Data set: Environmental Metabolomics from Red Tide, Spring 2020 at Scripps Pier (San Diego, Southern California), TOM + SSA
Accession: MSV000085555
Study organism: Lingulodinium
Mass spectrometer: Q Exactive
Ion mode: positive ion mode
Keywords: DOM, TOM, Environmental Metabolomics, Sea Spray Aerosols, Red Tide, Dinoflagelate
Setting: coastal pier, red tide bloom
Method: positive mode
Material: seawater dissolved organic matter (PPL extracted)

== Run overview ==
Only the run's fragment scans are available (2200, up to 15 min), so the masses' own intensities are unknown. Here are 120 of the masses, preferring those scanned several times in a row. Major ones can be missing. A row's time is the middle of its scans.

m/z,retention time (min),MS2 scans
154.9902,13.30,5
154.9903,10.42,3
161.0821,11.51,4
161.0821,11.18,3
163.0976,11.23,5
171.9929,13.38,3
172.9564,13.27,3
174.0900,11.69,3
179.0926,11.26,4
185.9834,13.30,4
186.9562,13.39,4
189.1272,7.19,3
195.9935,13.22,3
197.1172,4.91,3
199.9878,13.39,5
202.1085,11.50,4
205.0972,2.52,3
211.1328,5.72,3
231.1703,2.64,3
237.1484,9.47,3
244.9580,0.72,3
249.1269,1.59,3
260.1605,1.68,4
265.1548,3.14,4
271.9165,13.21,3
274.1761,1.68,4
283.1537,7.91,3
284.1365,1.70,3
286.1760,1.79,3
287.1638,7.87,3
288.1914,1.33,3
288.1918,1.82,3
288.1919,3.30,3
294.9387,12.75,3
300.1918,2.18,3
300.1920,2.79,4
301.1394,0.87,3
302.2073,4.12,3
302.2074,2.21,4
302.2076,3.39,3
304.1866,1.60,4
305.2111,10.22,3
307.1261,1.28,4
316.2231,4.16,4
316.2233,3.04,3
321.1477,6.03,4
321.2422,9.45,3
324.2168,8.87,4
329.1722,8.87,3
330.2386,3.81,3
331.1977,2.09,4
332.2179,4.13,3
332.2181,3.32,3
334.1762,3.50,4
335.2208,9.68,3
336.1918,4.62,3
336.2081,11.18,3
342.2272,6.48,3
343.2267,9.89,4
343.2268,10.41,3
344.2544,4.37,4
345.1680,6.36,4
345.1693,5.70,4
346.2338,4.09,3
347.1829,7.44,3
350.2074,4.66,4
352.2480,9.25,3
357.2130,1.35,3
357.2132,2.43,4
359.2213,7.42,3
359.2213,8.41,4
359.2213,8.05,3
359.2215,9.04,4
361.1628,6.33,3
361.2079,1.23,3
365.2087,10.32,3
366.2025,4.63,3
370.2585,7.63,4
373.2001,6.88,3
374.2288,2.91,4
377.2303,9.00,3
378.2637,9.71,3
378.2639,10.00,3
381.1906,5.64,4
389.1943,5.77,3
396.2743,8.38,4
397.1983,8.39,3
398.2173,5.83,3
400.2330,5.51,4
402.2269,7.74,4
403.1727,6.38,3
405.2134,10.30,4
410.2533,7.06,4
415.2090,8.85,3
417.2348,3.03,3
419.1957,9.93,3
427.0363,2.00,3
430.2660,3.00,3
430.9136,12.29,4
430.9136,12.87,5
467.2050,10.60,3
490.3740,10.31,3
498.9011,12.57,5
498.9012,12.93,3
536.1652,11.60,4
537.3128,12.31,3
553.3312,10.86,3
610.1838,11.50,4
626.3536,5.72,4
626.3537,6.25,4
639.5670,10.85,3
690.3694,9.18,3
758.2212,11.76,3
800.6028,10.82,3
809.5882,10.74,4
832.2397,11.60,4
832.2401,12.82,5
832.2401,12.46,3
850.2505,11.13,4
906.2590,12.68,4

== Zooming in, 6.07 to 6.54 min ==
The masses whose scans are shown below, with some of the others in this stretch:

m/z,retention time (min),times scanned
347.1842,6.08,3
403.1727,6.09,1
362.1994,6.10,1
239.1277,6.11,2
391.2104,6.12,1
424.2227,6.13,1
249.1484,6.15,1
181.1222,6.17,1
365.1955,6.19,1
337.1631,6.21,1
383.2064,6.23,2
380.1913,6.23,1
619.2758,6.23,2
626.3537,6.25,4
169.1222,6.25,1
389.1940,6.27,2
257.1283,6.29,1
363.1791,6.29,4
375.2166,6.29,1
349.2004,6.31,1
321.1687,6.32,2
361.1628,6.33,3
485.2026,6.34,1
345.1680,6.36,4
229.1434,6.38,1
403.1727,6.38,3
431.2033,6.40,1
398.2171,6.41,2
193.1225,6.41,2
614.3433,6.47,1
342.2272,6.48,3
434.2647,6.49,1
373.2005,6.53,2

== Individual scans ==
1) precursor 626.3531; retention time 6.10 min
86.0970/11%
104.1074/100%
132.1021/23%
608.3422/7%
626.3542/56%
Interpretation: The ion is best explained as C32H52NO11+.
Fragment ions:
  86.0970 = C5H12N+
  104.1074 = C5H14NO+
  132.1021 = C6H14NO2+
  608.3422 = C32H50NO10+ loss of H2O
  626.3542 = C32H52NO11+ precursor

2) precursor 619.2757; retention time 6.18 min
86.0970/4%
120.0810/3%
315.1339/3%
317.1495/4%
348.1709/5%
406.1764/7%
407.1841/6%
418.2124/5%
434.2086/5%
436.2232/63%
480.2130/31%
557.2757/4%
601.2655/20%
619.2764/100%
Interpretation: C33H39N4O8+; most likely C33H38N4O8 as [M+H]+. No structure assigned. Likely class: Tetrapyrroles and derivatives.
Fragment ions:
  86.0970 = C5H12N+
  120.0810 = C8H10N+
  315.1339 = C17H19N2O4+
  317.1495 = C17H21N2O4+
  348.1709 = C21H22N3O2+
  406.1764 = C23H24N3O4+
  418.2124 = C25H28N3O3+
  434.2086 = C25H28N3O4+
  436.2232 = C25H30N3O4+
  480.2130 = C26H30N3O6+
  557.2757 = C32H37N4O5+ loss of CH2O3
  601.2655 = C33H37N4O7+ loss of H2O
  619.2764 = C33H39N4O8+ precursor

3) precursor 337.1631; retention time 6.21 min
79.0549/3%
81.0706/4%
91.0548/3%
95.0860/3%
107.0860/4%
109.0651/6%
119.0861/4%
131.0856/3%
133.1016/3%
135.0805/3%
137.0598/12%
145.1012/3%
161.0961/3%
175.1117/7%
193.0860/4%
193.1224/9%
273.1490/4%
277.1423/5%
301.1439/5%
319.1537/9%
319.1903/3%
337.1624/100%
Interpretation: Mass differences fit H2O to 319.1537, C2H4O2 to 277.1423, C6H10O5 to 175.1117. Small ions: 145.1012 C11H13+, 137.0598 C8H9O2+, 135.0805 C9H11O+, 133.1016 C10H13+, 131.0856 C10H11+, 119.0861 C9H11+, 109.0651 C7H9O+, 107.0860 C8H11+, 95.0860 C7H11+, 91.0548 C7H7+. Candidate ion formulas, none certain: C17H22N4NaO2+, score 0.12. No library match. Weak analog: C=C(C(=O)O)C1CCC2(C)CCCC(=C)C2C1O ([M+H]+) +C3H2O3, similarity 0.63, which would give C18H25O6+.

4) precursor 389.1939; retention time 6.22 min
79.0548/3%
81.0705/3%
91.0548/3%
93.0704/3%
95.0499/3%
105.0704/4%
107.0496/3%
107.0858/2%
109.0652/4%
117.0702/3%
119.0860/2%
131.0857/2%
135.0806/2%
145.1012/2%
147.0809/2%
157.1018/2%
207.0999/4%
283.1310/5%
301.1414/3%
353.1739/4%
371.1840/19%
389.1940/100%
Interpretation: Mass differences fit H2O to 371.1840, 2 H2O to 353.1739. Small ions: 157.1018 C12H13+, 145.1012 C11H13+, 135.0806 C9H11O+, 131.0857 C10H11+, 119.0860 C9H11+, 117.0702 C9H9+, 109.0652 C7H9O+, 107.0858 C8H11+, 107.0496 C7H7O+, 105.0704 C8H9+, 93.0704 C7H9+, 91.0548 C7H7+. No formula scored well. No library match.

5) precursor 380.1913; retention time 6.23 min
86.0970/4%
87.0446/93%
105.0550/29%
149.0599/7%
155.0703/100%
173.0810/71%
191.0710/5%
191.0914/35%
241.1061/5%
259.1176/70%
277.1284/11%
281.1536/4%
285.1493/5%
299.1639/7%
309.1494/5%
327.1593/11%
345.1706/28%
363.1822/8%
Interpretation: [M+NH4]+ of C16H26O9; best candidate, uncertain: CC(O)CC(=O)OC(C)CC(=O)OC(C)CC(=O)OC(C)CC(=O)O. Likely class: Carboxylic acids and derivatives.
Structure candidates for C16H26O9 [M+NH4]+, most likely first:
  0.70 CC(O)CC(=O)OC(C)CC(=O)OC(C)CC(=O)OC(C)CC(=O)O
  0.30 not listed
Fragment ions:
  87.0446 = C4H7O2+
  105.0550 = C4H9O3+
  149.0599 = C9H9O2+
  155.0703 = C8H11O3+
  173.0810 = C8H13O4+
  191.0710 = C11H11O3+
  191.0914 = C8H15O5+
  259.1176 = C12H19O6+
  277.1284 = C12H21O7+

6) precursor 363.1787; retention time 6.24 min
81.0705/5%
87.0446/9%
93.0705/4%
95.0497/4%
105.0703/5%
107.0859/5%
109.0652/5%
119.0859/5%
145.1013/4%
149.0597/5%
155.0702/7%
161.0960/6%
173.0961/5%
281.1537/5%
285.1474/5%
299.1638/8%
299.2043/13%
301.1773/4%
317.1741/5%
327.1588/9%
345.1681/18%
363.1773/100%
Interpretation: Mass differences fit H2O to 345.1681, 2 H2O to 327.1588, CH2O2 to 317.1741, CH2O2 + H2O to 299.1638. Small ions: 161.0960 C11H13O+, 155.0702 C8H11O3+, 145.1013 C11H13+, 119.0859 C9H11+, 109.0652 C7H9O+, 107.0859 C8H11+, 105.0703 C8H9+, 95.0497 C6H7O+, 87.0446 C4H7O2+. No formula scored well. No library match.

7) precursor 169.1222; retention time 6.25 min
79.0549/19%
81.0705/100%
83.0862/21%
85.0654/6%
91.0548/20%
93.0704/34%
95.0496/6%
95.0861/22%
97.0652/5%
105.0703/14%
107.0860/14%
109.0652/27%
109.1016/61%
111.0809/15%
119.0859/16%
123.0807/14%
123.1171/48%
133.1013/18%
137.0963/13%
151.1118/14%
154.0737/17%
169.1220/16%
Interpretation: C10H17O2+; most likely C10H16O2 as [M+H]+. No structure assigned.
Structure candidates for C10H16O2 [M+H]+, most likely first:
  0.10 Chrysanthemic acid, CC(C)=CC1C(C(=O)O)C1(C)C
  0.07 CC1COC(=O)C2C(C)CCC12
  0.83 not listed
Fragment ions:
  79.0549 = C6H7+ loss of C4H10O2
  81.0705 = C6H9+ loss of C4H8O2
  83.0862 = C6H11+ loss of C4H6O2
  85.0654 = C5H9O+ loss of C5H8O
  91.0548 = C7H7+
  93.0704 = C7H9+ loss of C3H8O2
  95.0496 = C6H7O+ loss of C4H10O
  95.0861 = C7H11+ loss of C3H6O2
  97.0652 = C6H9O+ loss of C4H8O
  105.0703 = C8H9+
  107.0860 = C8H11+ loss of C2H6O2
  109.0652 = C7H9O+ loss of C3H8O
  109.1016 = C8H13+ loss of C2H4O2
  111.0809 = C7H11O+ loss of C3H6O
  119.0859 = C9H11+
  123.0807 = C8H11O+ loss of C2H6O
  123.1171 = C9H15+ loss of CH2O2
  133.1013 = C10H13+ loss of 2 H2O
  137.0963 = C9H13O+ loss of CH4O
  151.1118 = C10H15O+ loss of H2O
  169.1220 = C10H17O2+ precursor

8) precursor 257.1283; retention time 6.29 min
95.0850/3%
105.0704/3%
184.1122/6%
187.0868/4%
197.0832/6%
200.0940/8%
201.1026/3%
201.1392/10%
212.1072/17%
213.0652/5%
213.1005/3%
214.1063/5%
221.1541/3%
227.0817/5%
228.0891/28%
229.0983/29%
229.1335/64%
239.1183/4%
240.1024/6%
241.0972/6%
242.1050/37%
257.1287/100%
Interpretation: Composition C15H17N2O2+; not identified further.
Fragment ions:
  95.0850 = C7H11+
  105.0704 = C8H9+
  184.1122 = C13H14N+ loss of C2H3NO2
  187.0868 = C11H11N2O+ loss of C4H6O
  200.0940 = C12H12N2O+•
  201.1026 = C12H13N2O+ loss of C3H4O
  201.1392 = C13H17N2+ loss of C2O2
  212.1072 = C14H14NO+ loss of CH3NO
  213.0652 = C12H9N2O2+ loss of C3H8
  227.0817 = C13H11N2O2+ loss of C2H6
  228.0891 = C13H12N2O2+•
  229.0983 = C13H13N2O2+ loss of C2H4
  229.1335 = C14H17N2O+ loss of CO
  239.1183 = C15H15N2O+ loss of H2O
  240.1024 = C15H14NO2+ loss of NH3
  241.0972 = C14H13N2O2+ loss of CH4
  242.1050 = C14H14N2O2+•
  257.1287 = C15H17N2O2+ precursor

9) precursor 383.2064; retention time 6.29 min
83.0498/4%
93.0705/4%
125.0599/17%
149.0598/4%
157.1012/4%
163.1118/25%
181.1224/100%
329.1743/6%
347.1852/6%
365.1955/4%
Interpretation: Best ion formula, uncertain: C20H31O7+.
Fragment ions:
  83.0498 = C5H7O+
  93.0705 = C7H9+
  125.0599 = C7H9O2+
  149.0598 = C9H9O2+
  157.1012 = C12H13+
  163.1118 = C11H15O+
  181.1224 = C11H17O2+
  329.1743 = C20H25O4+ loss of 3 H2O
  347.1852 = C20H27O5+ loss of 2 H2O
  365.1955 = C20H29O6+ loss of H2O

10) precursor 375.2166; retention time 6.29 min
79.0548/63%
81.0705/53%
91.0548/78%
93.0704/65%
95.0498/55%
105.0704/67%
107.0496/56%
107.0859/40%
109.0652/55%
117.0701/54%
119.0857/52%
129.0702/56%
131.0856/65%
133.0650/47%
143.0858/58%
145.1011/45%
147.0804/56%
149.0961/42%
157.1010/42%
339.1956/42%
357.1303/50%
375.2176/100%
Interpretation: Composition C22H31O5+; not identified further.
Fragment ions:
  79.0548 = C6H7+
  81.0705 = C6H9+
  91.0548 = C7H7+
  93.0704 = C7H9+
  95.0498 = C6H7O+
  105.0704 = C8H9+
  107.0496 = C7H7O+
  107.0859 = C8H11+
  109.0652 = C7H9O+
  117.0701 = C9H9+
  119.0857 = C9H11+
  129.0702 = C10H9+
  131.0856 = C10H11+
  133.0650 = C9H9O+
  143.0858 = C11H11+
  145.1011 = C11H13+
  147.0804 = C10H11O+
  149.0961 = C10H13O+
  157.1010 = C12H13+
  339.1956 = C22H27O3+ loss of 2 H2O
  375.2176 = C22H31O5+ precursor

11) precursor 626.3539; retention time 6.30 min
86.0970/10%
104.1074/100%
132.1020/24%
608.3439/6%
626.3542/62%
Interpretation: Candidate ion formulas, none certain: C32H52NO11+, score 0.78. Under C32H52NO11+: peaks explained: 608.3439 C32H50NO10+, 132.1020 C6H14NO2+, 104.1074 C5H14NO+, 86.0970 C5H12N+. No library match.

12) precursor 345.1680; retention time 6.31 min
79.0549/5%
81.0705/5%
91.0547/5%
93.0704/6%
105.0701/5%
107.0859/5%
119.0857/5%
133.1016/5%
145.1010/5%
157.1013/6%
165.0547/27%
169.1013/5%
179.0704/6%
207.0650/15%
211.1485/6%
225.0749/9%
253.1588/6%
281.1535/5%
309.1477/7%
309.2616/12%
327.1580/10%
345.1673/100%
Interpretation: Mass differences fit H2O to 327.1580, 2 H2O to 309.1477, CH2O2 + H2O to 281.1535. Small ions: 169.1013 C13H13+, 157.1013 C12H13+, 145.1010 C11H13+, 133.1016 C10H13+, 119.0857 C9H11+, 107.0859 C8H11+, 105.0701 C8H9+, 93.0704 C7H9+, 91.0547 C7H7+. No formula scored well. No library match.

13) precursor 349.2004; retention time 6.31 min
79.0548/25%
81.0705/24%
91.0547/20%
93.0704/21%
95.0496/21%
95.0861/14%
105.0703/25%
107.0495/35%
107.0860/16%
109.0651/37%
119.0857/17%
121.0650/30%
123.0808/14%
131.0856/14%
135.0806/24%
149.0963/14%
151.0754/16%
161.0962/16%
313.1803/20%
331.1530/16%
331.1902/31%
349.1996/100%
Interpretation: C20H29O5+; most likely C20H28O5 as [M+H]+. No structure assigned.
Fragment ions:
  79.0548 = C6H7+
  81.0705 = C6H9+
  91.0547 = C7H7+
  93.0704 = C7H9+
  95.0496 = C6H7O+
  95.0861 = C7H11+
  105.0703 = C8H9+
  107.0495 = C7H7O+
  107.0860 = C8H11+
  109.0651 = C7H9O+
  119.0857 = C9H11+
  121.0650 = C8H9O+
  123.0808 = C8H11O+
  131.0856 = C10H11+
  135.0806 = C9H11O+
  149.0963 = C10H13O+
  151.0754 = C9H11O2+
  161.0962 = C11H13O+
  313.1803 = C20H25O3+ loss of 2 H2O
  331.1902 = C20H27O4+ loss of H2O
  349.1996 = C20H29O5+ precursor

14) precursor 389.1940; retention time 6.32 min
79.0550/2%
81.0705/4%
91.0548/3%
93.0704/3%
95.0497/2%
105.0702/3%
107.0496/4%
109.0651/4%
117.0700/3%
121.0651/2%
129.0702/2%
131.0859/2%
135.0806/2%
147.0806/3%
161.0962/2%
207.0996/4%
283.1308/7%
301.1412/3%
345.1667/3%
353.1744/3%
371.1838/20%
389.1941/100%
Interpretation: Best ion formula, uncertain: C20H30NaO6+. This scan alone may not settle the call.
Fragment ions:
  79.0550 = C6H7+
  81.0705 = C6H9+
  91.0548 = C7H7+
  93.0704 = C7H9+
  95.0497 = C6H7O+
  105.0702 = C8H9+
  107.0496 = C7H7O+
  109.0651 = C7H9O+
  117.0700 = C9H9+
  121.0651 = C8H9O+
  129.0702 = C10H9+
  131.0859 = C10H11+
  135.0806 = C9H11O+
  147.0806 = C10H11O+
  161.0962 = C11H13O+
  207.0996 = C10H16NaO3+
  283.1308 = C16H20NaO3+
  301.1412 = C16H22NaO4+ loss of C4H8O2
  345.1667 = C18H26NaO5+ loss of C2H4O
  371.1838 = C20H28NaO5+ loss of H2O
  389.1941 = C20H30NaO6+ precursor

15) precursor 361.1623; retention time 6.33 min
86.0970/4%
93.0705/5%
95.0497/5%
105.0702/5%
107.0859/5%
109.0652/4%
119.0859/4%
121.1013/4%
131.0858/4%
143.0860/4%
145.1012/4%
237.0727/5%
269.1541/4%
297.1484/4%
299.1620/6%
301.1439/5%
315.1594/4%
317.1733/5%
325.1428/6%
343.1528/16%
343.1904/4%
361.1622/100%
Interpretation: Mass differences fit H2O to 343.1528, 2 H2O to 325.1428, CO2 to 317.1733. Small ions: 145.1012 C11H13+, 143.0860 C11H11+, 131.0858 C10H11+, 121.1013 C9H13+, 119.0859 C9H11+, 109.0652 C7H9O+, 107.0859 C8H11+, 105.0702 C8H9+, 95.0497 C6H7O+. No formula scored well. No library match.

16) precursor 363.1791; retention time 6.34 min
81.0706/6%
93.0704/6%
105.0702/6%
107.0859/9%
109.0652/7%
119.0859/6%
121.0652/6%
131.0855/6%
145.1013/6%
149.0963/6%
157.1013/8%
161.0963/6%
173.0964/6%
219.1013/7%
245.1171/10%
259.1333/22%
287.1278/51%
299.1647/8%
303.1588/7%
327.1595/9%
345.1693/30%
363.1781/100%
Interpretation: Mass differences fit H2O to 345.1693, 2 H2O to 327.1595, C2H4O2 to 303.1588, CH2O2 + H2O to 299.1647. Candidate ion formulas, none certain: C20H27O6+, score 0.87. If right, neutral C20H26O6, [M+H]+. Under C20H27O6+: assigned ions: 345.1693 C20H25O5+, 327.1595 C20H23O4+, 303.1588 C18H23O4+, 299.1647 C19H23O3+, 287.1278 C17H19O4+, 259.1333 C16H19O3+, 245.1171 C15H17O3+, 219.1013 C13H15O3+, 173.0964 C12H13O+, 161.0963 C11H13O+, 157.1013 C12H13+, 149.0963 C10H13O+, 145.1013 C11H13+, 131.0855 C10H11+, 121.0652 C8H9O+, 119.0859 C9H11+, 109.0652 C7H9O+, 107.0859 C8H11+, 105.0702 C8H9+, 93.0704 C7H9+, 81.0706 C6H9+. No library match.

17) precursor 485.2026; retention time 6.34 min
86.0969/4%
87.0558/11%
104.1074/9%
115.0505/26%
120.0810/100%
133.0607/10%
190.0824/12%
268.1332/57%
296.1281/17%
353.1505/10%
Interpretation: Small ions: 120.0810 C8H10N+, 115.0505 C4H7N2O2+, 104.1074 C5H14NO+, 87.0558 C3H7N2O+. Candidate ion formulas, none certain: C24H29N4O7+, score 0.43. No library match.

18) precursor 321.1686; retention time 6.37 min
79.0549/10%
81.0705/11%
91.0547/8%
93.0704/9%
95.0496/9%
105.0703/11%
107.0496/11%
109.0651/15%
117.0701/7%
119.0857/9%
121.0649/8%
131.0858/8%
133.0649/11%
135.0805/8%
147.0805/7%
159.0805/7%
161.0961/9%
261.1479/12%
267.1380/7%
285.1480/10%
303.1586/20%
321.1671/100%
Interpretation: Mass differences fit H2O to 303.1586, 2 H2O to 285.1480, 3 H2O to 267.1380, C2H4O2 to 261.1479. Small ions: 135.0805 C9H11O+, 131.0858 C10H11+, 121.0649 C8H9O+, 119.0857 C9H11+, 117.0701 C9H9+, 109.0651 C7H9O+, 107.0496 C7H7O+, 105.0703 C8H9+, 95.0496 C6H7O+, 93.0704 C7H9+, 91.0547 C7H7+. No formula scored well. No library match.

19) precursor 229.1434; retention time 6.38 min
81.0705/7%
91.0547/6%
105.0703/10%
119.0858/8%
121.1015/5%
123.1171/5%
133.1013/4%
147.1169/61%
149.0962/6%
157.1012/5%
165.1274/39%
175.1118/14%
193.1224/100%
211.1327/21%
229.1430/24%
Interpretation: A weak lead: FA 12:2;O2, C12H20O4, [M+H]+.
Fragment ions:
  81.0705 = C6H9+
  91.0547 = C7H7+
  105.0703 = C8H9+
  119.0858 = C9H11+
  121.1015 = C9H13+
  123.1171 = C9H15+
  133.1013 = C10H13+
  147.1169 = C11H15+
  149.0962 = C10H13O+
  157.1012 = C12H13+
  165.1274 = C11H17O+ loss of CH2O2 + H2O
  175.1118 = C12H15O+ loss of 3 H2O
  193.1224 = C12H17O2+ loss of 2 H2O
  211.1327 = C12H19O3+ loss of H2O
  229.1430 = C12H21O4+ precursor

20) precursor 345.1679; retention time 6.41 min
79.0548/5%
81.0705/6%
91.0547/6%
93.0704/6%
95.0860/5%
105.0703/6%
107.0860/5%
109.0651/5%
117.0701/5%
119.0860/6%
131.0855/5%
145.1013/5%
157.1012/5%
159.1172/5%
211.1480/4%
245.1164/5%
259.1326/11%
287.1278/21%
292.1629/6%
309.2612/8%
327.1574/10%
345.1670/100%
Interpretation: Best ion formula, uncertain: C18H26NaO5+. This scan alone may not settle the call.
Fragment ions:
  79.0548 = C6H7+
  81.0705 = C6H9+
  91.0547 = C7H7+
  93.0704 = C7H9+
  95.0860 = C7H11+
  105.0703 = C8H9+
  107.0860 = C8H11+
  109.0651 = C7H9O+
  117.0701 = C9H9+
  119.0860 = C9H11+
  131.0855 = C10H11+
  145.1013 = C11H13+
  157.1012 = C12H13+
  159.1172 = C12H15+
  211.1480 = C16H19+
  259.1326 = C16H19O3+
  327.1574 = C18H24NaO4+ loss of H2O
  345.1670 = C18H26NaO5+ precursor

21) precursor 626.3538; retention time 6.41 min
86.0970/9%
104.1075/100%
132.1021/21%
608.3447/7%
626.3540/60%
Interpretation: Candidate ion formulas, none certain: C32H52NO11+, score 0.88. Under C32H52NO11+: peaks explained: 608.3447 C32H50NO10+, 132.1021 C6H14NO2+, 104.1075 C5H14NO+, 86.0970 C5H12N+. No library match.

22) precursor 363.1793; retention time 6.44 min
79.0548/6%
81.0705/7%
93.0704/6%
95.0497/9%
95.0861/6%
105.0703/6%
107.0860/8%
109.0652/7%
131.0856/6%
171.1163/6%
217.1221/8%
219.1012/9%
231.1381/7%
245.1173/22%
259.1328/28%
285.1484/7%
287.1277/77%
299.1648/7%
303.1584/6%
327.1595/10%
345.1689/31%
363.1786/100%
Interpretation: C20H27O6+; most likely C20H26O6 as [M+H]+. No structure assigned.
Fragment ions:
  79.0548 = C6H7+
  81.0705 = C6H9+
  93.0704 = C7H9+
  95.0497 = C6H7O+
  95.0861 = C7H11+
  105.0703 = C8H9+
  107.0860 = C8H11+
  109.0652 = C7H9O+
  131.0856 = C10H11+
  171.1163 = C13H15+
  217.1221 = C14H17O2+
  219.1012 = C13H15O3+
  231.1381 = C15H19O2+
  245.1173 = C15H17O3+
  259.1328 = C16H19O3+
  285.1484 = C18H21O3+ loss of C2H6O3
  287.1277 = C17H19O4+ loss of C3H8O2
  299.1648 = C19H23O3+ loss of CH2O2 + H2O
  327.1595 = C20H23O4+ loss of 2 H2O
  363.1786 = C20H27O6+ precursor

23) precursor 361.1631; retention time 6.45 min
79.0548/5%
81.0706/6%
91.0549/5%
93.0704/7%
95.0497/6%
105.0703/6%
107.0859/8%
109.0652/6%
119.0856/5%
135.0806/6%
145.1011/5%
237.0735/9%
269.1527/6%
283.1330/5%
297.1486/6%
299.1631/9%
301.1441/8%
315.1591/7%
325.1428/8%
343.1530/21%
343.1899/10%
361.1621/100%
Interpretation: Best ion formula, uncertain: C18H26NaO6+.
Fragment ions:
  79.0548 = C6H7+
  81.0706 = C6H9+
  91.0549 = C7H7+
  93.0704 = C7H9+
  95.0497 = C6H7O+
  105.0703 = C8H9+
  107.0859 = C8H11+
  109.0652 = C7H9O+
  119.0856 = C9H11+
  135.0806 = C9H11O+
  145.1011 = C11H13+
  237.0735 = C10H14NaO5+
  283.1330 = C18H19O3+
  299.1631 = C17H24NaO3+ loss of CH2O3
  301.1441 = C18H21O4+
  343.1530 = C18H24NaO5+ loss of H2O
  361.1621 = C18H26NaO6+ precursor

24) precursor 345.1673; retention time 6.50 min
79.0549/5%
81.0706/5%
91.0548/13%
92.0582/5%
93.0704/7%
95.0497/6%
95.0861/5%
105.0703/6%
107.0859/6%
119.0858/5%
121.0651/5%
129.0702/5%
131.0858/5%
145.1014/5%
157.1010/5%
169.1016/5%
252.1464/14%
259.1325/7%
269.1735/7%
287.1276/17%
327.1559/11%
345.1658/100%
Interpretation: Small ions: 169.1016 C13H13+, 157.1010 C12H13+, 145.1014 C11H13+, 131.0858 C10H11+, 129.0702 C10H9+, 121.0651 C8H9O+, 119.0858 C9H11+, 107.0859 C8H11+, 105.0703 C8H9+, 95.0861 C7H11+, 95.0497 C6H7O+, 93.0704 C7H9+, 91.0548 C7H7+. No formula scored well. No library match.

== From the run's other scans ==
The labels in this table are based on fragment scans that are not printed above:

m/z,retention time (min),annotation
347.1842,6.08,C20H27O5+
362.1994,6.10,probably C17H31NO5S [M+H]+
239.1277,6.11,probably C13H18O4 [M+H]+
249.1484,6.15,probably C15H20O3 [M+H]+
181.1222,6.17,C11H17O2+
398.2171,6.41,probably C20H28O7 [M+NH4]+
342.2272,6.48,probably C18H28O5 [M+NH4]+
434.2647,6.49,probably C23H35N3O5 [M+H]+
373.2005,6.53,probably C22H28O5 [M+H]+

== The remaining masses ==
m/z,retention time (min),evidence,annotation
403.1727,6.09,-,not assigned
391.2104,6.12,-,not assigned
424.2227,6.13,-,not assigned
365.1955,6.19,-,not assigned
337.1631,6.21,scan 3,not assigned
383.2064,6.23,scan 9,tentatively C20H31O7+
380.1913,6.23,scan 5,"tentatively CC(O)CC(=O)OC(C)CC(=O)OC(C)CC(=O)OC(C)CC(=O)O, C16H26O9 [M+NH4]+"
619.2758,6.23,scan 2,probably C33H38N4O8 [M+H]+
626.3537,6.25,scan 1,C32H52NO11+
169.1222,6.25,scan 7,probably C10H16O2 [M+H]+
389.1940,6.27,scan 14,tentatively C20H30NaO6+
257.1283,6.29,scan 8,C15H17N2O2+
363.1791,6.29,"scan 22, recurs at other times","probably C20H26O6 [M+H]+ (perhaps background, or a peak's tail)"
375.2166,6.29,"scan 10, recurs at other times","C22H31O5+ (perhaps background, or a peak's tail)"
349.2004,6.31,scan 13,probably C20H28O5 [M+H]+
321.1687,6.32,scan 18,not assigned
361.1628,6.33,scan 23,tentatively C18H26NaO6+
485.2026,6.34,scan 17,not assigned
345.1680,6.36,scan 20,tentatively C18H26NaO5+
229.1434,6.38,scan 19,"tentatively FA 12:2;O2, C12H20O4 [M+H]+"
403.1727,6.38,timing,probably [M+Na]+ of the molecule that gives 398.2171 (C20H28O7)
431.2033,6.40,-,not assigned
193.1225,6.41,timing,probably [M+H-2H2O]+ of the molecule that gives 229.1434 (tentatively FA 12:2;O2)
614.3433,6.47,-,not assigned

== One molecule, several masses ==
- At 6.38 min, 2 masses probably come from one molecule, tentatively FA 12:2;O2 (C12H20O4): 229.1434 [M+H]+ and 193.1225 [M+H-2H2O]+.
- At 6.41 min, 2 masses probably come from one molecule, C20H28O7: 398.2171 [M+NH4]+ and 403.1727 [M+Na]+.